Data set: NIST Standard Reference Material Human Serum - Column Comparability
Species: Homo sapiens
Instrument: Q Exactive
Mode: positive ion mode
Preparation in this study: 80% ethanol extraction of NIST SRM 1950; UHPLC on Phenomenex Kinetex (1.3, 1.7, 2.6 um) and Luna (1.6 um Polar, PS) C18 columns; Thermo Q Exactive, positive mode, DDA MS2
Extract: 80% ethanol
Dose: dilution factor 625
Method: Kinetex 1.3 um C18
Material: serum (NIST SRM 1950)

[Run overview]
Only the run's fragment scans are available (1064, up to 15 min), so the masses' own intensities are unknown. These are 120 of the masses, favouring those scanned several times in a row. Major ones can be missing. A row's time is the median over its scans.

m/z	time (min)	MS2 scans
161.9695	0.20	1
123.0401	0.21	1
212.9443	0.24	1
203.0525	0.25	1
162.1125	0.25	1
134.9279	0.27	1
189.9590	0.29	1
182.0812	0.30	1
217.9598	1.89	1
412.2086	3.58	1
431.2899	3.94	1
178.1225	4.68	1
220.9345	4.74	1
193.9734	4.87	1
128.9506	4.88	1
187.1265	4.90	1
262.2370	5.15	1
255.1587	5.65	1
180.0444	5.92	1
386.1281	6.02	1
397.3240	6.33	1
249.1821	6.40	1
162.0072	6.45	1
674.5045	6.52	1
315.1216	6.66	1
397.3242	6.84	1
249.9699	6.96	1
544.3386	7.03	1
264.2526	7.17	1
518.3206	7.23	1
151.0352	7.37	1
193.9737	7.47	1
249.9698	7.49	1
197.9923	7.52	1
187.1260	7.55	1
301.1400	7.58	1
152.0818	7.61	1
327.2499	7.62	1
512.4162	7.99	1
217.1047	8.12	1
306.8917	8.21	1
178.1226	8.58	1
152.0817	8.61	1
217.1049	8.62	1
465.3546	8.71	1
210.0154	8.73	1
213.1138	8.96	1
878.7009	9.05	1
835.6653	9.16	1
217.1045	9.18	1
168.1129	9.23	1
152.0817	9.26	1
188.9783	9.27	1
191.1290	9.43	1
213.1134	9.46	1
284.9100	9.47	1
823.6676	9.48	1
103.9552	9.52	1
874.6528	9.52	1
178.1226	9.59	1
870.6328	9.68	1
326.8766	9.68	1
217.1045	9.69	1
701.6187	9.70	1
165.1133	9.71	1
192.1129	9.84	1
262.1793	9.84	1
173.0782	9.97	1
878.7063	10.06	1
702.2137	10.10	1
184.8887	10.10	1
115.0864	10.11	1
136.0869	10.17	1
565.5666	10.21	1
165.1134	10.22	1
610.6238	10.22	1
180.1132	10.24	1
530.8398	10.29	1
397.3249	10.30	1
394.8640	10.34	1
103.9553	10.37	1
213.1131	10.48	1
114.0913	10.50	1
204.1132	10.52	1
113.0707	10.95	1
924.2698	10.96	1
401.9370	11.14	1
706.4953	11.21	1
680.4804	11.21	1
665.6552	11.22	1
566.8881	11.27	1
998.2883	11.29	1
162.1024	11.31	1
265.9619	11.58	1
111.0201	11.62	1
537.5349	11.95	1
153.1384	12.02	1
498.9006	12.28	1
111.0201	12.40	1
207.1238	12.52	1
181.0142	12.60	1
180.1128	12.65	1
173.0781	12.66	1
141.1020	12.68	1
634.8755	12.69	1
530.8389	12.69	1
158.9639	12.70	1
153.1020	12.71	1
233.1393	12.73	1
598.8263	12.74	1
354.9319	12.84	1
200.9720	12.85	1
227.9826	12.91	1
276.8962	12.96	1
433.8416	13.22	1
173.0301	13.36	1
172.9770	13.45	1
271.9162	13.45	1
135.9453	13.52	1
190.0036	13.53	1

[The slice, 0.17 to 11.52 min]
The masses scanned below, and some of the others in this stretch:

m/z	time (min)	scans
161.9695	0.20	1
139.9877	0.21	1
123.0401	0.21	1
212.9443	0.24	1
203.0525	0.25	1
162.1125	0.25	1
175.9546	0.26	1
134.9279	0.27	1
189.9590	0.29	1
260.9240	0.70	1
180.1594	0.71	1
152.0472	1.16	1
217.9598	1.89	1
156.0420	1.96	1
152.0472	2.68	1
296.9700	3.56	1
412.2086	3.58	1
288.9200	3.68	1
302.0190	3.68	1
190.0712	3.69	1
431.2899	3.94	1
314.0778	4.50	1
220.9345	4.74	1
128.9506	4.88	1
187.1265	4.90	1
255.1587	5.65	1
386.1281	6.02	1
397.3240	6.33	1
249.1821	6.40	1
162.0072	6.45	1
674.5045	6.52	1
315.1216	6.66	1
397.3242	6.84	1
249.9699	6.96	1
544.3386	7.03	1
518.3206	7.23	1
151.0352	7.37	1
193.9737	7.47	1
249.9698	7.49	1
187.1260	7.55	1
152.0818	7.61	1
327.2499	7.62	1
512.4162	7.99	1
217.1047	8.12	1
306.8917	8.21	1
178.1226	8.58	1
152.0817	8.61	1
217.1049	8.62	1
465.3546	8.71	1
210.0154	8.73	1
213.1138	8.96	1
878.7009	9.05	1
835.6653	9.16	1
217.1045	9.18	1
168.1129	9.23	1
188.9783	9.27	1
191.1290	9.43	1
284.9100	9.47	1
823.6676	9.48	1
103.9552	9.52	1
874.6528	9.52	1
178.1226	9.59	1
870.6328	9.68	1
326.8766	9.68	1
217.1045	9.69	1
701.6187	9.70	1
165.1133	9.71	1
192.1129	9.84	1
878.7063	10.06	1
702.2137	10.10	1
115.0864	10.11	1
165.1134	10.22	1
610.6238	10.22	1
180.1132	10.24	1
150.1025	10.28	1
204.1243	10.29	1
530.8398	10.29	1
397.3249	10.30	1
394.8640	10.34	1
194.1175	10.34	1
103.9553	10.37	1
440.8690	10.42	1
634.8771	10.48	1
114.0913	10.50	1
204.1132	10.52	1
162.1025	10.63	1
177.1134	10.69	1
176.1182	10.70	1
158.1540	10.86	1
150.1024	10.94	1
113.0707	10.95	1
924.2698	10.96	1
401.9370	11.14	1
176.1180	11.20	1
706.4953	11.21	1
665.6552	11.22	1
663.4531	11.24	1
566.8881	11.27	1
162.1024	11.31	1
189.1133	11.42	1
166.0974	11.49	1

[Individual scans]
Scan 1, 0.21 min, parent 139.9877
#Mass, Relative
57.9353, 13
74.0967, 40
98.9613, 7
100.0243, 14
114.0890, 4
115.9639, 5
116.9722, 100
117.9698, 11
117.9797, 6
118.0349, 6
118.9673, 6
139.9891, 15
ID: Likely inorganic or metal-containing ion.

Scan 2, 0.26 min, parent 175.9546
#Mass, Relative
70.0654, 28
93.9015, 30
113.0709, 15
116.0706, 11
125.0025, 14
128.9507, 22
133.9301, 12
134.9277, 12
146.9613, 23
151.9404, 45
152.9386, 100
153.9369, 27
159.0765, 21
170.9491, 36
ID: Likely inorganic or metal-containing ion.

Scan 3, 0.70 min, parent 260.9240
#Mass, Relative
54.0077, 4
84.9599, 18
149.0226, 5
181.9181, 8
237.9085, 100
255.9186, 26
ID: Likely inorganic or metal-containing ion.

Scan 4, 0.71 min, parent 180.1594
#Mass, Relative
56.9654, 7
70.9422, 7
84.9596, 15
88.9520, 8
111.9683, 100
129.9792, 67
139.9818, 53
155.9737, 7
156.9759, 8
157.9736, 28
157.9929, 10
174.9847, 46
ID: Likely inorganic or metal-containing ion. A better scan would help confirm this.

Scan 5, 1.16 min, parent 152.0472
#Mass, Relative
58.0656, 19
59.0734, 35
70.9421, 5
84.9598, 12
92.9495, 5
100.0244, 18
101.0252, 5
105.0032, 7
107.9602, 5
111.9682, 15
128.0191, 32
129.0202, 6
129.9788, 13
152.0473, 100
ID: No formula scored well. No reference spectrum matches.

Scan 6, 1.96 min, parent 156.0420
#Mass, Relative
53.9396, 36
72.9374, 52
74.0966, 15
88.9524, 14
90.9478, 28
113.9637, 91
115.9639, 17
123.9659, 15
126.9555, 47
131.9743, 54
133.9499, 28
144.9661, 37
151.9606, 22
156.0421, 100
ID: Likely inorganic or metal-containing ion.

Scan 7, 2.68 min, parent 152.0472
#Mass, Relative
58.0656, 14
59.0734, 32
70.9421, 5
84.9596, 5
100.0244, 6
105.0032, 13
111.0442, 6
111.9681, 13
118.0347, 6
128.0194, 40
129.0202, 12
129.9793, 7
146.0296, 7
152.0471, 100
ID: No formula scored well. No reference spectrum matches.

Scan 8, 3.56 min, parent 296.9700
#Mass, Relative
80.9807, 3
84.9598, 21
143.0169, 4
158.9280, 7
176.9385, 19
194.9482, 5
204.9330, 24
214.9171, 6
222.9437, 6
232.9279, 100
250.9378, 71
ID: Likely inorganic or metal-containing ion.

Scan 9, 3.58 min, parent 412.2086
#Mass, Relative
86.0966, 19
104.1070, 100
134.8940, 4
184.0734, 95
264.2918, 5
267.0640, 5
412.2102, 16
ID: A weak lead: LPC 9:1;O, C17H34NO8P, [M+H]+.
Peak assignments:
  86.0966 C5H12N+
  104.1070 C5H14NO+
  184.0734 C5H15NO4P+
  267.0640 C9H16O7P+
  412.2102 C17H35NO8P+ (precursor)

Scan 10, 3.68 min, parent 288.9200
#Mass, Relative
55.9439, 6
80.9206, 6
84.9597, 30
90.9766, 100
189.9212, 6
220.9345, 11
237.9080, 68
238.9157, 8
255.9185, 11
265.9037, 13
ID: Likely inorganic or metal-containing ion.

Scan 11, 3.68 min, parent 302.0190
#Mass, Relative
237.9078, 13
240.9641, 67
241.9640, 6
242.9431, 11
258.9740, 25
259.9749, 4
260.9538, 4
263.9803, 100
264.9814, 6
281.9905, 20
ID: Likely inorganic or metal-containing ion.

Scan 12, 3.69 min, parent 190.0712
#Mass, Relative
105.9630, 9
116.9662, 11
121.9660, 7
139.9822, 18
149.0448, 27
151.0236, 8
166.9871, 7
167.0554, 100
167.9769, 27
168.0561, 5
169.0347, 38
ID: Likely siloxane background ion.

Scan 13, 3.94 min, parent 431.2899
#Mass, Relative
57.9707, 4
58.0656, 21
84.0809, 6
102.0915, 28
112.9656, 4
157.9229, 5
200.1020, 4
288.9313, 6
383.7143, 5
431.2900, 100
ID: No formula scored well. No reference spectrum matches.

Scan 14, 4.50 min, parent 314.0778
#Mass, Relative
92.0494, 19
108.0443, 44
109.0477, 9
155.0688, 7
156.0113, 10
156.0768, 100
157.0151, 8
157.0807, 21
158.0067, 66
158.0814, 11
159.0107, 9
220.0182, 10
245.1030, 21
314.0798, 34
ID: No formula scored well. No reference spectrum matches.

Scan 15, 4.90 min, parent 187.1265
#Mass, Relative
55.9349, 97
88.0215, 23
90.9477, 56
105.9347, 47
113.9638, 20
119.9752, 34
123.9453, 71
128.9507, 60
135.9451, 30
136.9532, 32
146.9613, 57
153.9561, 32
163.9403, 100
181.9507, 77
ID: Likely inorganic or metal-containing ion.

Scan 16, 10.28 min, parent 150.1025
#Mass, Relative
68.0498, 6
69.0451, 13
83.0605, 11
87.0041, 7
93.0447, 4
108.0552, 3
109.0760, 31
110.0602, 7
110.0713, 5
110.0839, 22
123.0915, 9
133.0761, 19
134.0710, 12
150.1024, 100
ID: Composition C8H12N3+; not identified further.
Peak assignments:
  68.0498 C4H6N+
  69.0451 C3H5N2+
  83.0605 C4H7N2+
  93.0447 C5H5N2+
  108.0552 C5H6N3+
  109.0760 C6H9N2+
  110.0713 C5H8N3+
  123.0915 C7H11N2+
  133.0761 C8H9N2+
  134.0710 C7H8N3+
  150.1024 C8H12N3+ (precursor)

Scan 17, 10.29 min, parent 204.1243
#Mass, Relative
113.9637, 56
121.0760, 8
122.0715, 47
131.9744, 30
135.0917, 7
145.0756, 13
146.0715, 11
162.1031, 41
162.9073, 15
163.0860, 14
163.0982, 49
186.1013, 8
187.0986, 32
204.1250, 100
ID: Composition C10H14N5+; not identified further.
Peak assignments:
  121.0760 C7H9N2+
  122.0715 C6H8N3+
  135.0917 C8H11N2+
  145.0756 C9H9N2+
  146.0715 C8H8N3+
  162.1031 C9H12N3+
  163.0982 C8H11N4+
  187.0986 C10H11N4+
  204.1250 C10H14N5+ (precursor)

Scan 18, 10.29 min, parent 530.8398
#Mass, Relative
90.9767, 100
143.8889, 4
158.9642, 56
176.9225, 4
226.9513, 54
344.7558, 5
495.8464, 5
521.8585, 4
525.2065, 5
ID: Probably not a sample metabolite as such: salt cluster ion, C5H9O12Cl2Na7K+.

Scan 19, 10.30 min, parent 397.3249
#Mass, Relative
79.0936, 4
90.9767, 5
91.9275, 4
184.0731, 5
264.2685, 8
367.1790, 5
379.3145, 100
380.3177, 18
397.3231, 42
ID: Mass differences fit H2O to 379.3145. Tentative formulas, best first: C23H45N2OS+ 0.11. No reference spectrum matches.

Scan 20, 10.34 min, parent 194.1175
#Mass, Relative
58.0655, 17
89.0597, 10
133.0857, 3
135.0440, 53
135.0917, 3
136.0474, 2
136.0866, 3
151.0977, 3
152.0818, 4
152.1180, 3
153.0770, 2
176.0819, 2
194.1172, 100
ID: Composition C11H16NO2+; not identified further.
Candidates for C11H16NO2 [M]+, with the chance of each:
  (4-carboxyphenyl)methyl-trimethylazanium, C[N+](C)(C)Cc1ccc(C(=O)O)cc1 (0.34)
  none of these (0.66)
Peak assignments:
  58.0655 C3H8N+
  135.0440 C8H7O2+
  194.1172 C11H16NO2+ (precursor)

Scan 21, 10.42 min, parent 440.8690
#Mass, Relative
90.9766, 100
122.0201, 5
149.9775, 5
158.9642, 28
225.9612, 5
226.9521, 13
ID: Likely inorganic or metal-containing ion.

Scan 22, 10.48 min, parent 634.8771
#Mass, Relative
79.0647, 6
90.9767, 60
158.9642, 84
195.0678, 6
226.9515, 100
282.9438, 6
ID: Likely salt cluster ion.

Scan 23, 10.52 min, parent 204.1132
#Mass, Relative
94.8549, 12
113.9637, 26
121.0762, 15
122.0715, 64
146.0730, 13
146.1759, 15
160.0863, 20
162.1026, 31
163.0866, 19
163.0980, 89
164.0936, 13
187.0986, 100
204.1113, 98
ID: Best ion formula, uncertain: C11H14N3O+. This spectrum alone may not be enough to confirm it.
Peak assignments:
  121.0762 C7H9N2+
  122.0715 C6H8N3+
  160.0863 C9H10N3+
  162.1026 C9H12N3+
  163.0866 C9H11N2O+
  204.1113 C11H14N3O+ (precursor)

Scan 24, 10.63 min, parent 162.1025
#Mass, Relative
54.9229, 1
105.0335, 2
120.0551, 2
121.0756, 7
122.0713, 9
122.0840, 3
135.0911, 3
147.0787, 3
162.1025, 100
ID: Composition C9H12N3+; not identified further.
Peak assignments:
  120.0551 C6H6N3+
  121.0756 C7H9N2+
  122.0713 C6H8N3+
  135.0911 C8H11N2+
  162.1025 C9H12N3+ (precursor)

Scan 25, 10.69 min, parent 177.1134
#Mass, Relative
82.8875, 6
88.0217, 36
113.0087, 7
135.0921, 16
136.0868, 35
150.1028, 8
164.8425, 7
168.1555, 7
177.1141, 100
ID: Composition C9H13N4+; not identified further. A better scan would help confirm this.

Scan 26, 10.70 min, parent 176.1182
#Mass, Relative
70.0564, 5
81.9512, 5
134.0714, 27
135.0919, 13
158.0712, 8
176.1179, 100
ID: Composition C10H14N3+; not identified further.
Peak assignments:
  134.0714 C7H8N3+
  135.0919 C8H11N2+
  176.1179 C10H14N3+ (precursor)

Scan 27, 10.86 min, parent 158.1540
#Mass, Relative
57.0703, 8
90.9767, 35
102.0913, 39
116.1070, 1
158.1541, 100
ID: C9H20NO+; most likely C9H19NO as [M+H]+. No structure assigned.
Peak assignments:
  57.0703 C4H9+
  102.0913 C5H12NO+
  158.1541 C9H20NO+ (precursor)

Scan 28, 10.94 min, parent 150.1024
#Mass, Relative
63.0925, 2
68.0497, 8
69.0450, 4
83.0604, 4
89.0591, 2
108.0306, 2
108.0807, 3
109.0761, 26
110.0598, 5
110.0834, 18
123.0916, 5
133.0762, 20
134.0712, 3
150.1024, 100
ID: Composition C8H12N3+; not identified further.
Peak assignments:
  68.0497 C4H6N+
  69.0450 C3H5N2+
  83.0604 C4H7N2+
  108.0807 C7H10N+
  109.0761 C6H9N2+
  123.0916 C7H11N2+
  133.0762 C8H9N2+
  134.0712 C7H8N3+
  150.1024 C8H12N3+ (precursor)

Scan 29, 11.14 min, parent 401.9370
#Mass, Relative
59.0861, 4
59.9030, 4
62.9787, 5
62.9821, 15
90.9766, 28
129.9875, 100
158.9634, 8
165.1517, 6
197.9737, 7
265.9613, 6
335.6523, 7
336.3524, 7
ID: Likely inorganic or metal-containing ion.

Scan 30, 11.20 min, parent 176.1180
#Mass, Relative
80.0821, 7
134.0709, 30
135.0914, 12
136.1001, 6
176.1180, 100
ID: Composition C10H14N3+; not identified further.
Peak assignments:
  134.0709 C7H8N3+
  135.0914 C8H11N2+
  176.1180 C10H14N3+ (precursor)

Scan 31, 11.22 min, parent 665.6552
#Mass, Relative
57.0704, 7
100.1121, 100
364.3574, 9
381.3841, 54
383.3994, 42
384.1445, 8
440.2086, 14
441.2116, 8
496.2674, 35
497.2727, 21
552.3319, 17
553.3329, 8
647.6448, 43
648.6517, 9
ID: C42H85N2O3+; most likely C42H84N2O3 as [M+H]+. No structure assigned.
Candidates for C42H84N2O3 [M+H]+, with the chance of each:
  CCCCCCCCCCCCCCCCCC(=O)NCCCCCCNC(=O)CCCCCCCCCCC(O)CCCCCC (in silico) (0.12)
  CCCCCCCCCCCCCCCCCC(=O)NCCCCCCNC(=O)CC(O)CCCCCCCCCCCCCCC (in silico) (0.04)
  none of these (0.84)
Peak assignments:
  57.0704 C4H9+
  100.1121 C6H14N+
  364.3574 C24H46NO+
  381.3841 C24H49N2O+
  383.3994 C24H51N2O+
  647.6448 C42H83N2O2+

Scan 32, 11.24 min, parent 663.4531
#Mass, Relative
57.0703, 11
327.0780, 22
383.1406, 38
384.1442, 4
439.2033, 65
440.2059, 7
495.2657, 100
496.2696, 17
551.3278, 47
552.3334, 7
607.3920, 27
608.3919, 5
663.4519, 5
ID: Neutral formula C42H63O4P ([M+H]+); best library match Tris(2,4-di-tert-butylphenyl)phosphate, SMILES CC(C)(C)c1ccc(OP(=O)(Oc2ccc(C(C)(C)C)cc2C(C)(C)C)Oc2ccc(C(C)(C)C)cc2C(C)(C)C)c(C(C)(C)C)c1.
Peak assignments:
  383.1406 C22H24O4P+
  439.2033 C26H32O4P+
  495.2657 C30H40O4P+
  551.3278 C34H48O4P+
  607.3920 C38H56O4P+
  663.4519 C42H64O4P+ (precursor)

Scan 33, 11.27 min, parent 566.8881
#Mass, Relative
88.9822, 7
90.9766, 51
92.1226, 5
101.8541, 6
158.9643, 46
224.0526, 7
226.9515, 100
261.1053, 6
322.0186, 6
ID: Likely salt cluster ion.

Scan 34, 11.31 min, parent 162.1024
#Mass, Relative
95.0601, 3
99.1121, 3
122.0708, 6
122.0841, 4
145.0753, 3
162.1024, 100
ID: C9H12N3+; most likely C9H11N3 as [M+H]+. No structure assigned.
Peak assignments:
  95.0601 C5H7N2+
  122.0708 C6H8N3+
  145.0753 C9H9N2+
  162.1024 C9H12N3+ (precursor)

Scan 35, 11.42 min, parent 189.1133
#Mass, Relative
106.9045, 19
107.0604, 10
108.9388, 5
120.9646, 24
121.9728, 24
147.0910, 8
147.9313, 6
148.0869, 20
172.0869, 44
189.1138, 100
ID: Composition C10H13N4+; not identified further.
Peak assignments:
  107.0604 C6H7N2+
  147.0910 C9H11N2+
  148.0869 C8H10N3+
  172.0869 C10H10N3+
  189.1138 C10H13N4+ (precursor)

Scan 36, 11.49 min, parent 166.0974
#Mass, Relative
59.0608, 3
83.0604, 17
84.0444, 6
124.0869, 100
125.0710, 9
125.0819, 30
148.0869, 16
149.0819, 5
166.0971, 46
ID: Composition C8H12N3O+; not identified further.
Peak assignments:
  83.0604 C4H7N2+
  84.0444 C4H6NO+
  124.0869 C6H10N3+
  125.0710 C6H9N2O+
  148.0869 C8H10N3+
  166.0971 C8H12N3O+ (precursor)

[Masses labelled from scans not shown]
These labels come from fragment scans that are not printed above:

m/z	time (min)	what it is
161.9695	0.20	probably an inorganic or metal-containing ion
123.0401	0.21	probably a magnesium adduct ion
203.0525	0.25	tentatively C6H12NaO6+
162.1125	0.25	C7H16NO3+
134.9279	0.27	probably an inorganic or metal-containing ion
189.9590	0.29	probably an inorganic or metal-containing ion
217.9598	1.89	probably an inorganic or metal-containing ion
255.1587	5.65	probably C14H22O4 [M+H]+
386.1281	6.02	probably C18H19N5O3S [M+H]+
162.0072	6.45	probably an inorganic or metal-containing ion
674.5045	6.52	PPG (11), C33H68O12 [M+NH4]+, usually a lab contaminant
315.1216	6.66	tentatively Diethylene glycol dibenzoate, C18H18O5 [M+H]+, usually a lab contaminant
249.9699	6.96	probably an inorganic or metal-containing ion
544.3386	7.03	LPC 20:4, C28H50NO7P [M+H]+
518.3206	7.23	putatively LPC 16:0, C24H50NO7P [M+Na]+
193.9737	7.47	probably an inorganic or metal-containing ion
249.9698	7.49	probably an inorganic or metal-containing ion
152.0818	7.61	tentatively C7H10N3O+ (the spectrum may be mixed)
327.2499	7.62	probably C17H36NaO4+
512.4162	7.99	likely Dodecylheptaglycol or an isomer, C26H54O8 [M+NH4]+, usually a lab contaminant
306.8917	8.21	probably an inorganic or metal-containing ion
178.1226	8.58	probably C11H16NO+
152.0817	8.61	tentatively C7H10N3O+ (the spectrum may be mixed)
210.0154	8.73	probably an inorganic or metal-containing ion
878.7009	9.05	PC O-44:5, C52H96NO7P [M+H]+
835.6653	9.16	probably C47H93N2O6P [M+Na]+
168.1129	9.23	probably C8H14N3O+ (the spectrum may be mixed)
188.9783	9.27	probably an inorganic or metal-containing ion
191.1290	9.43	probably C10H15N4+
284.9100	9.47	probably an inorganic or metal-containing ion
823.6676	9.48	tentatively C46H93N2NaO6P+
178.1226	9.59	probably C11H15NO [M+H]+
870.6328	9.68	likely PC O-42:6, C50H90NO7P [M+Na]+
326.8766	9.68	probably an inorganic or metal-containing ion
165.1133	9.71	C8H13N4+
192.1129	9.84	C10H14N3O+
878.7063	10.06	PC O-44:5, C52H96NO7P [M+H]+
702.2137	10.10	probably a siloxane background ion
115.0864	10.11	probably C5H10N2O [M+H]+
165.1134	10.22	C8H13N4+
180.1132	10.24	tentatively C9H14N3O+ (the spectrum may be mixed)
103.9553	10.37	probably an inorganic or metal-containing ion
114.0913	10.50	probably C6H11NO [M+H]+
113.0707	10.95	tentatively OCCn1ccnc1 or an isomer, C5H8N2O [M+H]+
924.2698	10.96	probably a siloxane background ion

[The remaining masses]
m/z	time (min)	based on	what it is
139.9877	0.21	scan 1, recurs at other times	probably an inorganic or metal-containing ion (perhaps background, or a peak's tail)
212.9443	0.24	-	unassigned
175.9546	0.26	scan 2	probably an inorganic or metal-containing ion
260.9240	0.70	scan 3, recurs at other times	probably an inorganic or metal-containing ion (perhaps background, or a peak's tail)
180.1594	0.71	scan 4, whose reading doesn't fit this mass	unassigned
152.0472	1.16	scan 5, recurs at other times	unassigned (perhaps background, or a peak's tail)
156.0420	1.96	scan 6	probably an inorganic or metal-containing ion
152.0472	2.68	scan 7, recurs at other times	unassigned (perhaps background, or a peak's tail)
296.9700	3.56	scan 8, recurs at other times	probably an inorganic or metal-containing ion (perhaps background, or a peak's tail)
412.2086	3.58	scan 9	tentatively LPC 9:1;O, C17H34NO8P [M+H]+
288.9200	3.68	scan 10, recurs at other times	probably an inorganic or metal-containing ion (perhaps background, or a peak's tail)
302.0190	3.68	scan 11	probably an inorganic or metal-containing ion
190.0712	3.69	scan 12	probably a siloxane background ion
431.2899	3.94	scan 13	unassigned
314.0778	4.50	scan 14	unassigned
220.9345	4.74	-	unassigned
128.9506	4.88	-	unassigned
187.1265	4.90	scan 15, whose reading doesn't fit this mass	unassigned
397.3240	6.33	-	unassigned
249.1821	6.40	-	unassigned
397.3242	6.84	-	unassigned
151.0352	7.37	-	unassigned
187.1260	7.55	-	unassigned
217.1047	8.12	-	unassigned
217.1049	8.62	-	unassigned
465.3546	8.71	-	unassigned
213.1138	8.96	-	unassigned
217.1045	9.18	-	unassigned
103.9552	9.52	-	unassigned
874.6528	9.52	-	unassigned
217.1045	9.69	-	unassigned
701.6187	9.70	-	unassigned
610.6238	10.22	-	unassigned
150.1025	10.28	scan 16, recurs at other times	C8H12N3+ (perhaps background, or a peak's tail)
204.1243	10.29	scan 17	C10H14N5+
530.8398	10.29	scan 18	probably a salt cluster ion
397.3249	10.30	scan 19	unassigned
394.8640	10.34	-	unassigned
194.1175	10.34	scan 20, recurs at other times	C11H16NO2+ (perhaps background, or a peak's tail)
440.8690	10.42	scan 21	probably an inorganic or metal-containing ion
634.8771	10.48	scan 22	probably a salt cluster ion
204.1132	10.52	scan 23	tentatively C11H14N3O+
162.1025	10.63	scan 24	C9H12N3+
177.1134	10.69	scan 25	probably C9H13N4+
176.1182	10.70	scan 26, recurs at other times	C10H14N3+ (perhaps background, or a peak's tail)
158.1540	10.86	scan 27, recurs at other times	probably C9H19NO [M+H]+ (perhaps background, or a peak's tail)
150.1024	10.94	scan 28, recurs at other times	C8H12N3+ (perhaps background, or a peak's tail)
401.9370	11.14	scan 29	probably an inorganic or metal-containing ion
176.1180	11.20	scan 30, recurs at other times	C10H14N3+ (perhaps background, or a peak's tail)
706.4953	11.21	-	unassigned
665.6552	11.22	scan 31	probably C42H84N2O3 [M+H]+
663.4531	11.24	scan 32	putatively Tris(2,4-di-tert-butylphenyl)phosphate, C42H63O4P [M+H]+, usually a lab contaminant
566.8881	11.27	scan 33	probably a salt cluster ion
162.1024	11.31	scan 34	probably C9H11N3 [M+H]+
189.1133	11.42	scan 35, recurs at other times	C10H13N4+ (perhaps background, or a peak's tail)
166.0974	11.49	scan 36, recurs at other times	C8H12N3O+ (perhaps background, or a peak's tail)